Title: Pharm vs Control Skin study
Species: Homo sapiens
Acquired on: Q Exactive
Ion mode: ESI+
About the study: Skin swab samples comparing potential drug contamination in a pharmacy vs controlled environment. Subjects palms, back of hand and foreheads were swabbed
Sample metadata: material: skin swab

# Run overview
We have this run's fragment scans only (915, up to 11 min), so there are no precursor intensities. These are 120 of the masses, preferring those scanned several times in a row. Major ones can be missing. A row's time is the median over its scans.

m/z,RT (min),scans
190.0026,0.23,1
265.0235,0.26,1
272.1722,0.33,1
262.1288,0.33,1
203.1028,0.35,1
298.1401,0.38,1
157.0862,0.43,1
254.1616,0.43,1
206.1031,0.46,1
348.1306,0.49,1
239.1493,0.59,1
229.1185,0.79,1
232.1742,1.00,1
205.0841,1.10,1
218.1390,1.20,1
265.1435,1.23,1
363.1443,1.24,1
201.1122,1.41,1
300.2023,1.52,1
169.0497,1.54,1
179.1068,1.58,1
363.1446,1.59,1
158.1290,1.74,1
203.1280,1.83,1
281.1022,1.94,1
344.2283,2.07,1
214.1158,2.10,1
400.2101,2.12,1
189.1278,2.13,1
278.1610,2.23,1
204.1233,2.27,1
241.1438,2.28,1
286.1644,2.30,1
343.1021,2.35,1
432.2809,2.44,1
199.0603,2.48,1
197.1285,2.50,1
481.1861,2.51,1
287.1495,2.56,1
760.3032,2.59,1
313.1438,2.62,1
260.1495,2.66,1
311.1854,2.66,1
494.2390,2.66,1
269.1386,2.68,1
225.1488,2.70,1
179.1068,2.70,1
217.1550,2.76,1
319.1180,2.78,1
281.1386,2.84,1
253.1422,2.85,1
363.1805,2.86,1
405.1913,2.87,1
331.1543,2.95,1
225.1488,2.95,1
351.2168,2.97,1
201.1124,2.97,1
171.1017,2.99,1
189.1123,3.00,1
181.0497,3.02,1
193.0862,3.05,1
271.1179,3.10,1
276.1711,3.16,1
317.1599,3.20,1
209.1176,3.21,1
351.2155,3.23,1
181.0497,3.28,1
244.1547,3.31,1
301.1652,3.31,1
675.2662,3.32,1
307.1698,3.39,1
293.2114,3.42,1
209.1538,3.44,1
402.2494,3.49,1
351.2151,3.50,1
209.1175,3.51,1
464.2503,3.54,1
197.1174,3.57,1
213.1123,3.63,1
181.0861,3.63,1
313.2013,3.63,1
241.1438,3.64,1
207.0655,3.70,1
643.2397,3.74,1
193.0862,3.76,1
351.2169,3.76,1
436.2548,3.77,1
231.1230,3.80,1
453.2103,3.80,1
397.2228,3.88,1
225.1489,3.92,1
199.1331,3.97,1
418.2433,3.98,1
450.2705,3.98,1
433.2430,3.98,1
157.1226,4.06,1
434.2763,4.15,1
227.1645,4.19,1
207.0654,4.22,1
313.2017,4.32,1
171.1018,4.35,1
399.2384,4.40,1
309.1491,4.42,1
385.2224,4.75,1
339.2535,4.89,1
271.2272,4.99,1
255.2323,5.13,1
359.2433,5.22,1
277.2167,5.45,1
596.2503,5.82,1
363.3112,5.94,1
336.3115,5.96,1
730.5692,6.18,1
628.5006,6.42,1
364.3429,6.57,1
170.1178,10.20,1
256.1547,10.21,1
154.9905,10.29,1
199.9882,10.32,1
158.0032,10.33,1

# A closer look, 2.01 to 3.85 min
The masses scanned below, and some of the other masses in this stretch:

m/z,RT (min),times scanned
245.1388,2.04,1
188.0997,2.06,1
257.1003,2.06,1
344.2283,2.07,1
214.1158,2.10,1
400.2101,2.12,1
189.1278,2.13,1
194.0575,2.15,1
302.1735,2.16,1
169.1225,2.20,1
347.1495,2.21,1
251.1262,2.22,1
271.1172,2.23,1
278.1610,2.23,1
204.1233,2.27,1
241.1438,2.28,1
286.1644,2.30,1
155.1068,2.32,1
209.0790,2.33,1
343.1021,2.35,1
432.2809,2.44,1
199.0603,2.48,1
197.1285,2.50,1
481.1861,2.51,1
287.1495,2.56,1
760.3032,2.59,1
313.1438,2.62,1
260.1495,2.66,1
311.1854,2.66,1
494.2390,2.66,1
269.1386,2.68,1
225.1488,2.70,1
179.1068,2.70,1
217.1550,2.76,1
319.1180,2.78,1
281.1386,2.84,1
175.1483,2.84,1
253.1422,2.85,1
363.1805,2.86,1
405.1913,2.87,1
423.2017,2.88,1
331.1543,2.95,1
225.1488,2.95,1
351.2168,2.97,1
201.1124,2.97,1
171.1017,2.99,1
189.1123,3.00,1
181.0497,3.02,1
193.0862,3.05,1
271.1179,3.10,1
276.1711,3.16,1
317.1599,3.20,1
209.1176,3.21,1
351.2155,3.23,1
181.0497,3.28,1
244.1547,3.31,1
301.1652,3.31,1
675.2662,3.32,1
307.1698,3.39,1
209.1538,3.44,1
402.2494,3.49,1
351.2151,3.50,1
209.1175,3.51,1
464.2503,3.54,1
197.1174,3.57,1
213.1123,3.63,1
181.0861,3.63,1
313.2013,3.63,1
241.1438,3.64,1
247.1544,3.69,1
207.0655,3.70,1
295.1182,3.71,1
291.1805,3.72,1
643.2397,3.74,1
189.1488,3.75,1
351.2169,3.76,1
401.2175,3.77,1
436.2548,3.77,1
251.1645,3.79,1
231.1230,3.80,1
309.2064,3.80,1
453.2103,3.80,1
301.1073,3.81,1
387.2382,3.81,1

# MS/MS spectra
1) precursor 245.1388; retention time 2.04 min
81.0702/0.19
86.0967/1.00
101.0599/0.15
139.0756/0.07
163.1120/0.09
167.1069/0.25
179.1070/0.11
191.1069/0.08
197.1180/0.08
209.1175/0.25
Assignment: Losses from the precursor: 2 H2O to 209.1175. Low-mass fragments fit 167.1069 C10H15O2+, 139.0756 C8H11O2+, 101.0599 C5H9O2+, 86.0967 C5H12N+, 81.0702 C6H9+. Commonly read as 86.0967 (leucine or isoleucine immonium), though other structures fit.

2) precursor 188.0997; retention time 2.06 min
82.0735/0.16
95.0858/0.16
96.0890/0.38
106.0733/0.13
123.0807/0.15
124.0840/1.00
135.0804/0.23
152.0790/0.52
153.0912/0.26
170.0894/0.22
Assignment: Tentative composition C9H15O4+. The selected precursor is its M+1 isotope peak.

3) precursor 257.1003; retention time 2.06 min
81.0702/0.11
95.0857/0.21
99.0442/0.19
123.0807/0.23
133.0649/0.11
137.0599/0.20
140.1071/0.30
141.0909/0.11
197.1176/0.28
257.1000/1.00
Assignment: Likely formula C10H18O6 ([M+Na]+, ion C10H18NaO6+). This ion alone may not settle the call.
Peak formulas, by exact mass: 257.1000 = precursor; 141.0909 = C8H13O2+; 137.0599 = C8H9O2+; 133.0649 = C9H9O+; 99.0442 = C5H7O2+; 95.0857 = C7H11+; 81.0702 = C6H9+

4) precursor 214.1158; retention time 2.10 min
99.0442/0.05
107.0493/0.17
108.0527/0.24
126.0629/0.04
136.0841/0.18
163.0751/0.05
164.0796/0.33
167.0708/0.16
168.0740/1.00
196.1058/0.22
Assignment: Composition C11H17O4+; not identified further. The selected precursor is its M+1 isotope peak.

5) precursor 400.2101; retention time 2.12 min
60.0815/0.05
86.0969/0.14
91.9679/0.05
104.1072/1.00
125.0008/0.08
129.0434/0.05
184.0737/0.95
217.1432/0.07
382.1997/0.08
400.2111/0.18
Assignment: Tentatively the lipid LPC 8:0;O (C16H34NO8P, [M+H]+).
Peak formulas, by exact mass: 400.2111 = precursor; 382.1997 = C16H33NO7P+ (loss of H2O); 217.1432 = C11H21O4+; 184.0737 = C5H15NO4P+; 125.0008 = C2H6O4P+; 104.1072 = C5H14NO+; 86.0969 = C5H12N+; 60.0815 = C3H10N+

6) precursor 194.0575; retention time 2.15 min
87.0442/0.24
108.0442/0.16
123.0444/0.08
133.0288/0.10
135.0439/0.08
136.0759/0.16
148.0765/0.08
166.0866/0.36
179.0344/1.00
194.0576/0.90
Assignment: Low-mass fragments fit 123.0444 C7H7O2+, 108.0442 C6H6NO+, 87.0442 C4H7O2+.

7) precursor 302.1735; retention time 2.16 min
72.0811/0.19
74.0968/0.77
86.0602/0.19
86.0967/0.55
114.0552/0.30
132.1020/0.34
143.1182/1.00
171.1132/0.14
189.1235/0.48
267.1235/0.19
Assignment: Low-mass fragments fit 143.1182 C7H15N2O+, 132.1020 C6H14NO2+, 114.0552 C5H8NO2+, 86.0967 C5H12N+, 86.0602 C4H8NO+, 74.0968 C4H12N+, 72.0811 C4H10N+. Commonly read as 86.0967 (leucine or isoleucine immonium), though other structures fit.

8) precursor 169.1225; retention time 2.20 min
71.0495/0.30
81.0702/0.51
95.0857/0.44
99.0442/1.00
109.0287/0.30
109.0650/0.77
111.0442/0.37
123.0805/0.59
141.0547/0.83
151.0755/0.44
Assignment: Likely formula C10H16O2 ([M+H]+, ion C10H17O2+).
Peak formulas, by exact mass: 111.0442 = C6H7O2+ (loss of C4H10); 109.0650 = C7H9O+ (loss of C3H8O); 99.0442 = C5H7O2+ (loss of C5H10); 95.0857 = C7H11+ (loss of C3H6O2); 81.0702 = C6H9+ (loss of C4H8O2); 71.0495 = C4H7O+ (loss of C6H10O)

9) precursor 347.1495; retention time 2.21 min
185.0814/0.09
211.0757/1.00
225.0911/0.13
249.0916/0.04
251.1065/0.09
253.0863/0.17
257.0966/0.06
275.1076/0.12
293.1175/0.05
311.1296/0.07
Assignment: Tentatively Oc1ccc2cc1-c1cc(ccc1O)CC(O)C(O)CC(O)C(O)C2 or a related isomer (C19H22O6, [M+H]+).
Peak formulas, by exact mass: 293.1175 = C19H17O3+ (loss of 3 H2O); 275.1076 = C19H15O2+; 257.0966 = C19H13O+; 253.0863 = C16H13O3+; 251.1065 = C17H15O2+; 225.0911 = C15H13O2+; 211.0757 = C14H11O2+; 185.0814 = C9H13O4+
Structure candidates for C19H22O6 [M+H]+, most likely first: Oc1ccc2cc1-c1cc(ccc1O)CC(O)C(O)CC(O)C(O)C2 0.35; Oc1ccc2cc1-c1cc(ccc1O)CC(O)C(O)C(O)CC(O)C2 0.11; something else 0.54

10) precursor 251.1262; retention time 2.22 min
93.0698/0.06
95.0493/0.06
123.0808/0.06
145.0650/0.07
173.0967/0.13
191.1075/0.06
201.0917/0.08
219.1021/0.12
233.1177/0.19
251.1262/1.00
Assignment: Tentative composition C12H20NaO4+. This ion alone may not settle the call.
Peak formulas, by exact mass: 251.1262 = precursor; 191.1075 = C12H15O2+; 173.0967 = C12H13O+; 145.0650 = C10H9O+; 95.0493 = C6H7O+; 93.0698 = C7H9+

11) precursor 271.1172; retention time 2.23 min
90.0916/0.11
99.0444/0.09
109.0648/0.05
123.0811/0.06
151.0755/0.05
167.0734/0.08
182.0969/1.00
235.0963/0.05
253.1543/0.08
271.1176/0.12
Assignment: Low-mass fragments fit 99.0444 C5H7O2+, 90.0916 C4H12NO+.

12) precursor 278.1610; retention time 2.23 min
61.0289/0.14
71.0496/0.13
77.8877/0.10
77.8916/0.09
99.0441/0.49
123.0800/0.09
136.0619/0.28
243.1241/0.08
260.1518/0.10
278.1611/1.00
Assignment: Likely formula C12H20O6 ([M+NH4]+, ion C12H24NO6+). A better scan would help confirm this.
Peak formulas, by exact mass: 278.1611 = precursor; 243.1241 = C12H19O5+ (loss of H2O + NH3); 99.0441 = C5H7O2+; 71.0496 = C4H7O+; 61.0289 = C2H5O2+

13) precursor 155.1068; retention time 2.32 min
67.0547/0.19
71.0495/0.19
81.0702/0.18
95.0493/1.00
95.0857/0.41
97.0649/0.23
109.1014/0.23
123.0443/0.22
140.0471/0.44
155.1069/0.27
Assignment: Likely formula C9H14O2 ([M+H]+, ion C9H15O2+).
Peak formulas, by exact mass: 155.1069 = precursor; 109.1014 = C8H13+ (loss of CH2O2); 97.0649 = C6H9O+ (loss of C3H6O); 95.0857 = C7H11+ (loss of C2H4O2); 95.0493 = C6H7O+ (loss of C3H8O); 81.0702 = C6H9+ (loss of C3H6O2); 71.0495 = C4H7O+ (loss of C5H8O); 67.0547 = C5H7+ (loss of C4H8O2)

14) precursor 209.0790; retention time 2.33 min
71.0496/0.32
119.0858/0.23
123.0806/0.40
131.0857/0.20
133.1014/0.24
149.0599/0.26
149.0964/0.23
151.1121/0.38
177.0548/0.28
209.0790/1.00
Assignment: Likely formula C9H14O4 ([M+Na]+, ion C9H14NaO4+). This ion alone may not settle the call.
Peak formulas, by exact mass: 209.0790 = precursor; 149.0599 = C9H9O2+; 71.0496 = C4H7O+

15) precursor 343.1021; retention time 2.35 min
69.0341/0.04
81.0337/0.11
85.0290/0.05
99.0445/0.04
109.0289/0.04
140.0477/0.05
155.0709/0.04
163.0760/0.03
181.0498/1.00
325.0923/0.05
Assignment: Tentatively COc1cc(C(=O)OCC2OC(O)C(O)C(O)C2O)cc(OC)c1O or a related isomer (C15H20O10, [M+H-H2O]+). Likely class: Tannins.
Peak formulas, by exact mass: 325.0923 = C15H17O8+ (loss of H2O); 181.0498 = C9H9O4+; 109.0289 = C6H5O2+; 85.0290 = C4H5O2+; 81.0337 = C5H5O+

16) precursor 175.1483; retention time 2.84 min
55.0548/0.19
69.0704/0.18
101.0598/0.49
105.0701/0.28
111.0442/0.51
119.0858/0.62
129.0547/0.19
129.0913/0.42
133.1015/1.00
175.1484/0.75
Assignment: Composition C13H19+; not identified further.
Peak formulas, by exact mass: 175.1484 = precursor; 133.1015 = C10H13+ (loss of C3H6); 119.0858 = C9H11+ (loss of C4H8); 105.0701 = C8H9+ (loss of C5H10); 69.0704 = C5H9+; 55.0548 = C4H7+
Structure candidates for C13H20O [M+H-H2O]+, most likely first: Ionone, CC(=O)C=CC1C(C)=CCCC1(C)C 0.21; C=C(C)C1CC=C(C)C(O)(C=CC)C1 0.11; 2,5,5-trimethyl-1,3,6,7-tetrahydronaphthalen-2-ol, CC1(O)CC=C2C(=CCCC2(C)C)C1 0.10; something else 0.58

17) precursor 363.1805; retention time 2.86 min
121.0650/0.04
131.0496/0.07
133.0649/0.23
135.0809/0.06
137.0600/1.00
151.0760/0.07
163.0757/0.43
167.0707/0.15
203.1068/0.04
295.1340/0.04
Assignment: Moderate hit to Secoisolariciresinol, COc1cc(CC(CO)C(CO)Cc2ccc(O)c(OC)c2)ccc1O; C20H26O6 as [M+H]+. The formula is firmer than the structure. Belongs to Lignans, neolignans and related compounds / Dibenzylbutane lignans.
Peak formulas, by exact mass: 203.1068 = C13H15O2+; 163.0757 = C10H11O2+; 151.0760 = C9H11O2+; 137.0600 = C8H9O2+; 135.0809 = C9H11O+; 133.0649 = C9H9O+; 131.0496 = C9H7O+

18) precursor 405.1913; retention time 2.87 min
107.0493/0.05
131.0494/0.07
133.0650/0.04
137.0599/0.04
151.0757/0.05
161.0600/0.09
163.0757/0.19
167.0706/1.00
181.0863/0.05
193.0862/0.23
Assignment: Composition C22H29O7+; not identified further.
Peak formulas, by exact mass: 193.0862 = C11H13O3+; 181.0863 = C10H13O3+; 167.0706 = C9H11O3+; 163.0757 = C10H11O2+; 161.0600 = C10H9O2+; 151.0757 = C9H11O2+; 131.0494 = C9H7O+; 107.0493 = C7H7O+

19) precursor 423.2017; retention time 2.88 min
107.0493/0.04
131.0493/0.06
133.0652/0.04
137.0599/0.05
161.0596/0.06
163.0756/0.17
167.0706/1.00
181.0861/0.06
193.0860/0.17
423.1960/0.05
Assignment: [M+H]+ of C22H30O8; best candidate, uncertain: 5,5'-Dimethoxysecoisolariciresinol, COc1cc(CC(CO)C(CO)Cc2cc(OC)c(O)c(OC)c2)cc(OC)c1O. Likely class: Dibenzylbutane lignans.
Peak formulas, by exact mass: 193.0860 = C11H13O3+; 181.0861 = C10H13O3+; 167.0706 = C9H11O3+; 163.0756 = C10H11O2+; 161.0596 = C10H9O2+; 137.0599 = C8H9O2+; 133.0652 = C9H9O+; 131.0493 = C9H7O+; 107.0493 = C7H7O+
Structure candidates for C22H30O8 [M+H]+, most likely first: 5,5'-Dimethoxysecoisolariciresinol, COc1cc(CC(CO)C(CO)Cc2cc(OC)c(O)c(OC)c2)cc(OC)c1O 0.56; COc1cc(CC(O)C(O)CC(O)CCc2cc(OC)c(O)c(OC)c2)ccc1O 0.04; something else 0.40

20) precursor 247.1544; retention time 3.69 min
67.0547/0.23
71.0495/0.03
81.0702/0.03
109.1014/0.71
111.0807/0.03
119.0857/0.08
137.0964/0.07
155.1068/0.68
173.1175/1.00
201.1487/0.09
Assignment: Likely formula C12H22O5 ([M+H]+, ion C12H23O5+).
Peak formulas, by exact mass: 201.1487 = C11H21O3+ (loss of CH2O2); 173.1175 = C9H17O3+ (loss of C3H6O2); 155.1068 = C9H15O2+ (loss of C3H8O3); 137.0964 = C9H13O+; 119.0857 = C9H11+; 109.1014 = C8H13+; 67.0547 = C5H7+

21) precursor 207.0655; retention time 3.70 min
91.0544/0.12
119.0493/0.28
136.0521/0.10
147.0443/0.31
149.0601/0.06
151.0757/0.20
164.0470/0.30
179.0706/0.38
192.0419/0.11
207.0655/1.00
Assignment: Likely formula C11H10O4 ([M+H]+, ion C11H11O4+).
Peak formulas, by exact mass: 207.0655 = precursor; 192.0419 = C10H8O4+•; 179.0706 = C10H11O3+ (loss of CO); 164.0470 = C9H8O3+•; 151.0757 = C9H11O2+ (loss of C2O2); 149.0601 = C9H9O2+ (loss of C2H2O2); 147.0443 = C9H7O2+ (loss of C2H4O2); 136.0521 = C8H8O2+•; 119.0493 = C8H7O+ (loss of C3H4O3); 91.0544 = C7H7+

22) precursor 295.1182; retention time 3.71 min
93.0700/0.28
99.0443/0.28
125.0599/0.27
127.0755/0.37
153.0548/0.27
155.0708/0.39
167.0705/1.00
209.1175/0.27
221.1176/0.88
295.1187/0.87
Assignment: Tentative composition C15H19O6+.
Peak formulas, by exact mass: 295.1187 = precursor; 221.1176 = C13H17O3+ (loss of C2H2O3); 209.1175 = C12H17O3+ (loss of C3H2O3); 167.0705 = C9H11O3+; 155.0708 = C8H11O3+; 153.0548 = C8H9O3+; 127.0755 = C7H11O2+; 125.0599 = C7H9O2+; 99.0443 = C5H7O2+; 93.0700 = C7H9+
Structure candidates for C15H18O6 [M+H]+, most likely first: Tutin, C=C(C)C1C2OC(=O)C1C1(O)C3OC3C3(CO3)C1(C)C2O 0.11; Corianin, C=C(C)C1C2OC(=O)C1C1(O)C3OC3C3(O)COC2C31C 0.04; something else 0.85

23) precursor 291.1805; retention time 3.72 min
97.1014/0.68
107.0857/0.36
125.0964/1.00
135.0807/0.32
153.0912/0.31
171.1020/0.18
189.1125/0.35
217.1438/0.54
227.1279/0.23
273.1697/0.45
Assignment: Likely formula C14H26O6 ([M+H]+, ion C14H27O6+).
Peak formulas, by exact mass: 273.1697 = C14H25O5+ (loss of H2O); 227.1279 = C12H19O4+; 217.1438 = C11H21O4+ (loss of C3H6O2); 189.1125 = C9H17O4+; 171.1020 = C9H15O3+; 153.0912 = C9H13O2+; 135.0807 = C9H11O+; 125.0964 = C8H13O+; 107.0857 = C8H11+; 97.1014 = C7H13+
Structure candidates for C14H26O6 [M+H]+, most likely first: 9-O-(2,3-dihydroxypropyl) 1-O-ethyl nonanedioate, CCOC(=O)CCCCCCCC(=O)OCC(O)CO (in silico) 0.18; something else 0.82

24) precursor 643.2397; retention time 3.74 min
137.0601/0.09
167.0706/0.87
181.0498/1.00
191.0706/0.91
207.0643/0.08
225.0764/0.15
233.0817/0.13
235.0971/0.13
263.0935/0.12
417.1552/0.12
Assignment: Level 3: C33H38O13 | [M+H]+ | HDPP-syringaresinol or isomer | COc1cc(C(=O)C(CO)Oc2c(OC)cc(C3OCC4C(c5cc(OC)c(O)c(OC)c5)OCC34)cc2OC)cc(OC)c1O.
Peak formulas, by exact mass: 417.1552 = C22H25O8+; 235.0971 = C13H15O4+; 233.0817 = C13H13O4+; 225.0764 = C11H13O5+; 191.0706 = C11H11O3+; 181.0498 = C9H9O4+; 167.0706 = C9H11O3+; 137.0601 = C8H9O2+

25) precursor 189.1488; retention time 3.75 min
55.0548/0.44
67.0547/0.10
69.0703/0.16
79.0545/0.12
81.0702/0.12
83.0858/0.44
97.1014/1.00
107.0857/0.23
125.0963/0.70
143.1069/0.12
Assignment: Likely formula C10H20O3 ([M+H]+, ion C10H21O3+). Likely class: Fatty Acyls.
Peak formulas, by exact mass: 143.1069 = C8H15O2+ (loss of C2H6O); 125.0963 = C8H13O+; 107.0857 = C8H11+; 97.1014 = C7H13+ (loss of C3H8O3); 83.0858 = C6H11+; 81.0702 = C6H9+; 79.0545 = C6H7+; 69.0703 = C5H9+; 67.0547 = C5H7+; 55.0548 = C4H7+

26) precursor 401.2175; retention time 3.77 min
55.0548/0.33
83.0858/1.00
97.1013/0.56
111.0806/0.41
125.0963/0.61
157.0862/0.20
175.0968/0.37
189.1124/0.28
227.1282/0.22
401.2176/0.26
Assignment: Tentative composition C20H33O8+.
Peak formulas, by exact mass: 401.2176 = precursor; 227.1282 = C12H19O4+; 189.1124 = C9H17O4+; 175.0968 = C8H15O4+; 157.0862 = C8H13O3+; 125.0963 = C8H13O+; 111.0806 = C7H11O+; 97.1013 = C7H13+; 83.0858 = C6H11+; 55.0548 = C4H7+

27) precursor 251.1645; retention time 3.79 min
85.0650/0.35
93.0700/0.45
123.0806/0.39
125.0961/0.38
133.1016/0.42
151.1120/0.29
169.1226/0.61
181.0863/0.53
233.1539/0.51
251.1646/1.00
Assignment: Likely formula C15H22O3 ([M+H]+, ion C15H23O3+).
Peak formulas, by exact mass: 251.1646 = precursor; 233.1539 = C15H21O2+ (loss of H2O); 181.0863 = C10H13O3+ (loss of C5H10); 169.1226 = C10H17O2+ (loss of C5H6O); 151.1120 = C10H15O+; 133.1016 = C10H13+; 125.0961 = C8H13O+; 93.0700 = C7H9+; 85.0650 = C5H9O+

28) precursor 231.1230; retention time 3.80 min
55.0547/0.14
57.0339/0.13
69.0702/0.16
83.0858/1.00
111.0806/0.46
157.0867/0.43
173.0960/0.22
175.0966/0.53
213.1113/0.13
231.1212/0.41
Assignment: Composition C11H19O5+; not identified further.
Peak formulas, by exact mass: 231.1212 = precursor; 175.0966 = C8H15O4+ (loss of C3H4O); 157.0867 = C8H13O3+ (loss of C3H6O2); 111.0806 = C7H11O+; 83.0858 = C6H11+; 69.0702 = C5H9+; 57.0339 = C3H5O+; 55.0547 = C4H7+

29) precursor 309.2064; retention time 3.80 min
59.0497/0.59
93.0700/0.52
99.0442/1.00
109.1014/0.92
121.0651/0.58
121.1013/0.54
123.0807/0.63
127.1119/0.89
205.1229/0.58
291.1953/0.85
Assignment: Composition C18H29O4+; not identified further.
Peak formulas, by exact mass: 291.1953 = C18H27O3+ (loss of H2O); 205.1229 = C13H17O2+; 127.1119 = C8H15O+; 121.1013 = C9H13+; 121.0651 = C8H9O+; 109.1014 = C8H13+; 99.0442 = C5H7O2+; 93.0700 = C7H9+; 59.0497 = C3H7O+

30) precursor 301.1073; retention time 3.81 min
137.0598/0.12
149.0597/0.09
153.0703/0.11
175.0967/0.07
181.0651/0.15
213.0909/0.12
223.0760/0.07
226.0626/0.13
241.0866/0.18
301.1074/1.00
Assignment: Likely formula C17H16O5 ([M+H]+, ion C17H17O5+).
Peak formulas, by exact mass: 301.1074 = precursor; 241.0866 = C15H13O3+ (loss of C2H4O2); 226.0626 = C14H10O3+•; 223.0760 = C15H11O2+ (loss of C2H6O3); 213.0909 = C14H13O2+ (loss of C3H4O3); 181.0651 = C13H9O+; 153.0703 = C12H9+; 149.0597 = C9H9O2+; 137.0598 = C8H9O2+
Structure candidates for C17H16O5 [M+H]+, most likely first: COc1cc(C=Cc2cc(C=O)c(O)c(OC)c2)ccc1O 0.08; COc1cc(C=Cc2cc(C=O)cc(OC)c2O)ccc1O (in silico) 0.04; something else 0.88

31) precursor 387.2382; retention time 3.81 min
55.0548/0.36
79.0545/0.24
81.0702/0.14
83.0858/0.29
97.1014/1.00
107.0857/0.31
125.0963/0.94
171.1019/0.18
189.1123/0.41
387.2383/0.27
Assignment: Composition C20H35O7+; not identified further.
Peak formulas, by exact mass: 387.2383 = precursor; 189.1123 = C9H17O4+; 171.1019 = C9H15O3+; 125.0963 = C8H13O+; 107.0857 = C8H11+; 97.1014 = C7H13+; 83.0858 = C6H11+; 81.0702 = C6H9+; 79.0545 = C6H7+; 55.0548 = C4H7+

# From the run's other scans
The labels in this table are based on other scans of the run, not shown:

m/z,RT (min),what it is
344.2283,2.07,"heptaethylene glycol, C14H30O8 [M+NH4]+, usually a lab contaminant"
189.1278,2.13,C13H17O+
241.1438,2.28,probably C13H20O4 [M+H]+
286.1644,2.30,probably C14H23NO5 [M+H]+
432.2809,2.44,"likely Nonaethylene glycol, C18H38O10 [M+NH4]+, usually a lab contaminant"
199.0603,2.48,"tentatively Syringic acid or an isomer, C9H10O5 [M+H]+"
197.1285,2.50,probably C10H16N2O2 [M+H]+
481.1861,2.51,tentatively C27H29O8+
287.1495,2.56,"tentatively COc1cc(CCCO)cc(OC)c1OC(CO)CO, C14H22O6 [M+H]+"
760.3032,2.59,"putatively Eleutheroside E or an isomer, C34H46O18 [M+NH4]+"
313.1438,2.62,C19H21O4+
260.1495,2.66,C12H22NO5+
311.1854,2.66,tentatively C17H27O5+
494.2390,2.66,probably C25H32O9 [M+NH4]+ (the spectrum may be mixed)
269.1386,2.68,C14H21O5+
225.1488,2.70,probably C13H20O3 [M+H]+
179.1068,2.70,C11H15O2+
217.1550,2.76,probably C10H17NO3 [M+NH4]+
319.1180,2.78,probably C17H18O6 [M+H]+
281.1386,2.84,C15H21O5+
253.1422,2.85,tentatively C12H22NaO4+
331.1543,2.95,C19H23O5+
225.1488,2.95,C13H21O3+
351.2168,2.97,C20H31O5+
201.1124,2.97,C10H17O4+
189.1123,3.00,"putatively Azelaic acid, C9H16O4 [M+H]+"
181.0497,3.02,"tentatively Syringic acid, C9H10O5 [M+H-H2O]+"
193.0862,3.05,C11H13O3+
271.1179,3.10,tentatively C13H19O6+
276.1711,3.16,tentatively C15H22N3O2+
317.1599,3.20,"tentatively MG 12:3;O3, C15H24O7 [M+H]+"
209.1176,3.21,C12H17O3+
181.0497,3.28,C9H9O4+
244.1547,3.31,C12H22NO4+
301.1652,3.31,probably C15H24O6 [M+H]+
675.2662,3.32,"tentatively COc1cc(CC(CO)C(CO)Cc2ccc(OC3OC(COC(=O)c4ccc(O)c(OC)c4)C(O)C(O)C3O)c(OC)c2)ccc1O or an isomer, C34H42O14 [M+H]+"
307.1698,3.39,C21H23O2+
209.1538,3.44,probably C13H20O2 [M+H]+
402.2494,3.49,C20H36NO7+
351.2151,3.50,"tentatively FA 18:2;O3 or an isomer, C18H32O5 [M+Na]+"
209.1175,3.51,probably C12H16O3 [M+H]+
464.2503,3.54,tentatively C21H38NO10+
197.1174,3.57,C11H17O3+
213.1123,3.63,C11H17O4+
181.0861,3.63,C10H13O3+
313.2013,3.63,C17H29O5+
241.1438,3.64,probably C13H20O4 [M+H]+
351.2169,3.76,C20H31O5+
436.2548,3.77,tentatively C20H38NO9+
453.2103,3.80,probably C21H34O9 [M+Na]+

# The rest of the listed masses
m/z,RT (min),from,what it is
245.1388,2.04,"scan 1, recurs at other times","not assigned (perhaps background, or a peak's tail)"
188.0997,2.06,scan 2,perhaps an isotope peak of C9H15O4+
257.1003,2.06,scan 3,probably C10H18O6 [M+Na]+
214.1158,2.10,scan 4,perhaps an isotope peak of C11H17O4+
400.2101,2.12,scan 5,"tentatively LPC 8:0;O, C16H34NO8P [M+H]+"
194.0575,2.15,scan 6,not assigned
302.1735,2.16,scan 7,not assigned
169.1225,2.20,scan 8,probably C10H16O2 [M+H]+
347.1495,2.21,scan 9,"tentatively Oc1ccc2cc1-c1cc(ccc1O)CC(O)C(O)CC(O)C(O)C2 or an isomer, C19H22O6 [M+H]+"
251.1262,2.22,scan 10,tentatively C12H20NaO4+
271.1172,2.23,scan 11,not assigned
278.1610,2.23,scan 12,probably C12H20O6 [M+NH4]+
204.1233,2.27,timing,probably [M+NH4]+ of the molecule that gives 209.0790 (C9H14O4)
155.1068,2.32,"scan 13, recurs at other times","probably C9H14O2 [M+H]+ (perhaps background, or a peak's tail)"
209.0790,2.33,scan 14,probably C9H14O4 [M+Na]+
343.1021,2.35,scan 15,"tentatively COc1cc(C(=O)OCC2OC(O)C(O)C(O)C2O)cc(OC)c1O or an isomer, C15H20O10 [M+H-H2O]+"
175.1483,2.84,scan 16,C13H19+
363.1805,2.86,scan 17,"tentatively Secoisolariciresinol or an isomer, C20H26O6 [M+H]+"
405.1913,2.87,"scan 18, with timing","probably [M+H-H2O]+ of the molecule that gives 423.2017 (tentatively 5,5'-Dimethoxysecoisolariciresinol)"
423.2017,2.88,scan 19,"tentatively 5,5'-Dimethoxysecoisolariciresinol, C22H30O8 [M+H]+"
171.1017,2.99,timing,probably [M+H-H2O]+ of the molecule that gives 189.1123 (putatively Azelaic acid)
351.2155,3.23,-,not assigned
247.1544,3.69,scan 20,probably C12H22O5 [M+H]+
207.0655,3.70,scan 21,probably C11H10O4 [M+H]+
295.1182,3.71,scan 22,tentatively C15H19O6+
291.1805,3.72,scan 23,probably C14H26O6 [M+H]+
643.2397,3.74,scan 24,"tentatively HDPP-syringaresinol or an isomer, C33H38O13 [M+H]+"
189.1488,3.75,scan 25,probably C10H20O3 [M+H]+
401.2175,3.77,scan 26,tentatively C20H33O8+
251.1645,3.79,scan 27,probably C15H22O3 [M+H]+
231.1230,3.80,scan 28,C11H19O5+
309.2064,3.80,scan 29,C18H29O4+
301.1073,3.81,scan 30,probably C17H16O5 [M+H]+
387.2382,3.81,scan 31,C20H35O7+

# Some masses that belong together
- At 2.33 min, 2 masses probably come from one molecule, C9H14O4: 209.0790 [M+Na]+ and 204.1233 [M+NH4]+.
- At 2.88 min, 2 masses probably come from one molecule, tentatively 5,5'-Dimethoxysecoisolariciresinol (C22H30O8): 423.2017 [M+H]+ and 405.1913 [M+H-H2O]+.
- At 3.00 min, 2 masses probably come from one molecule, putatively Azelaic acid (C9H16O4): 189.1123 [M+H]+ and 171.1017 [M+H-H2O]+.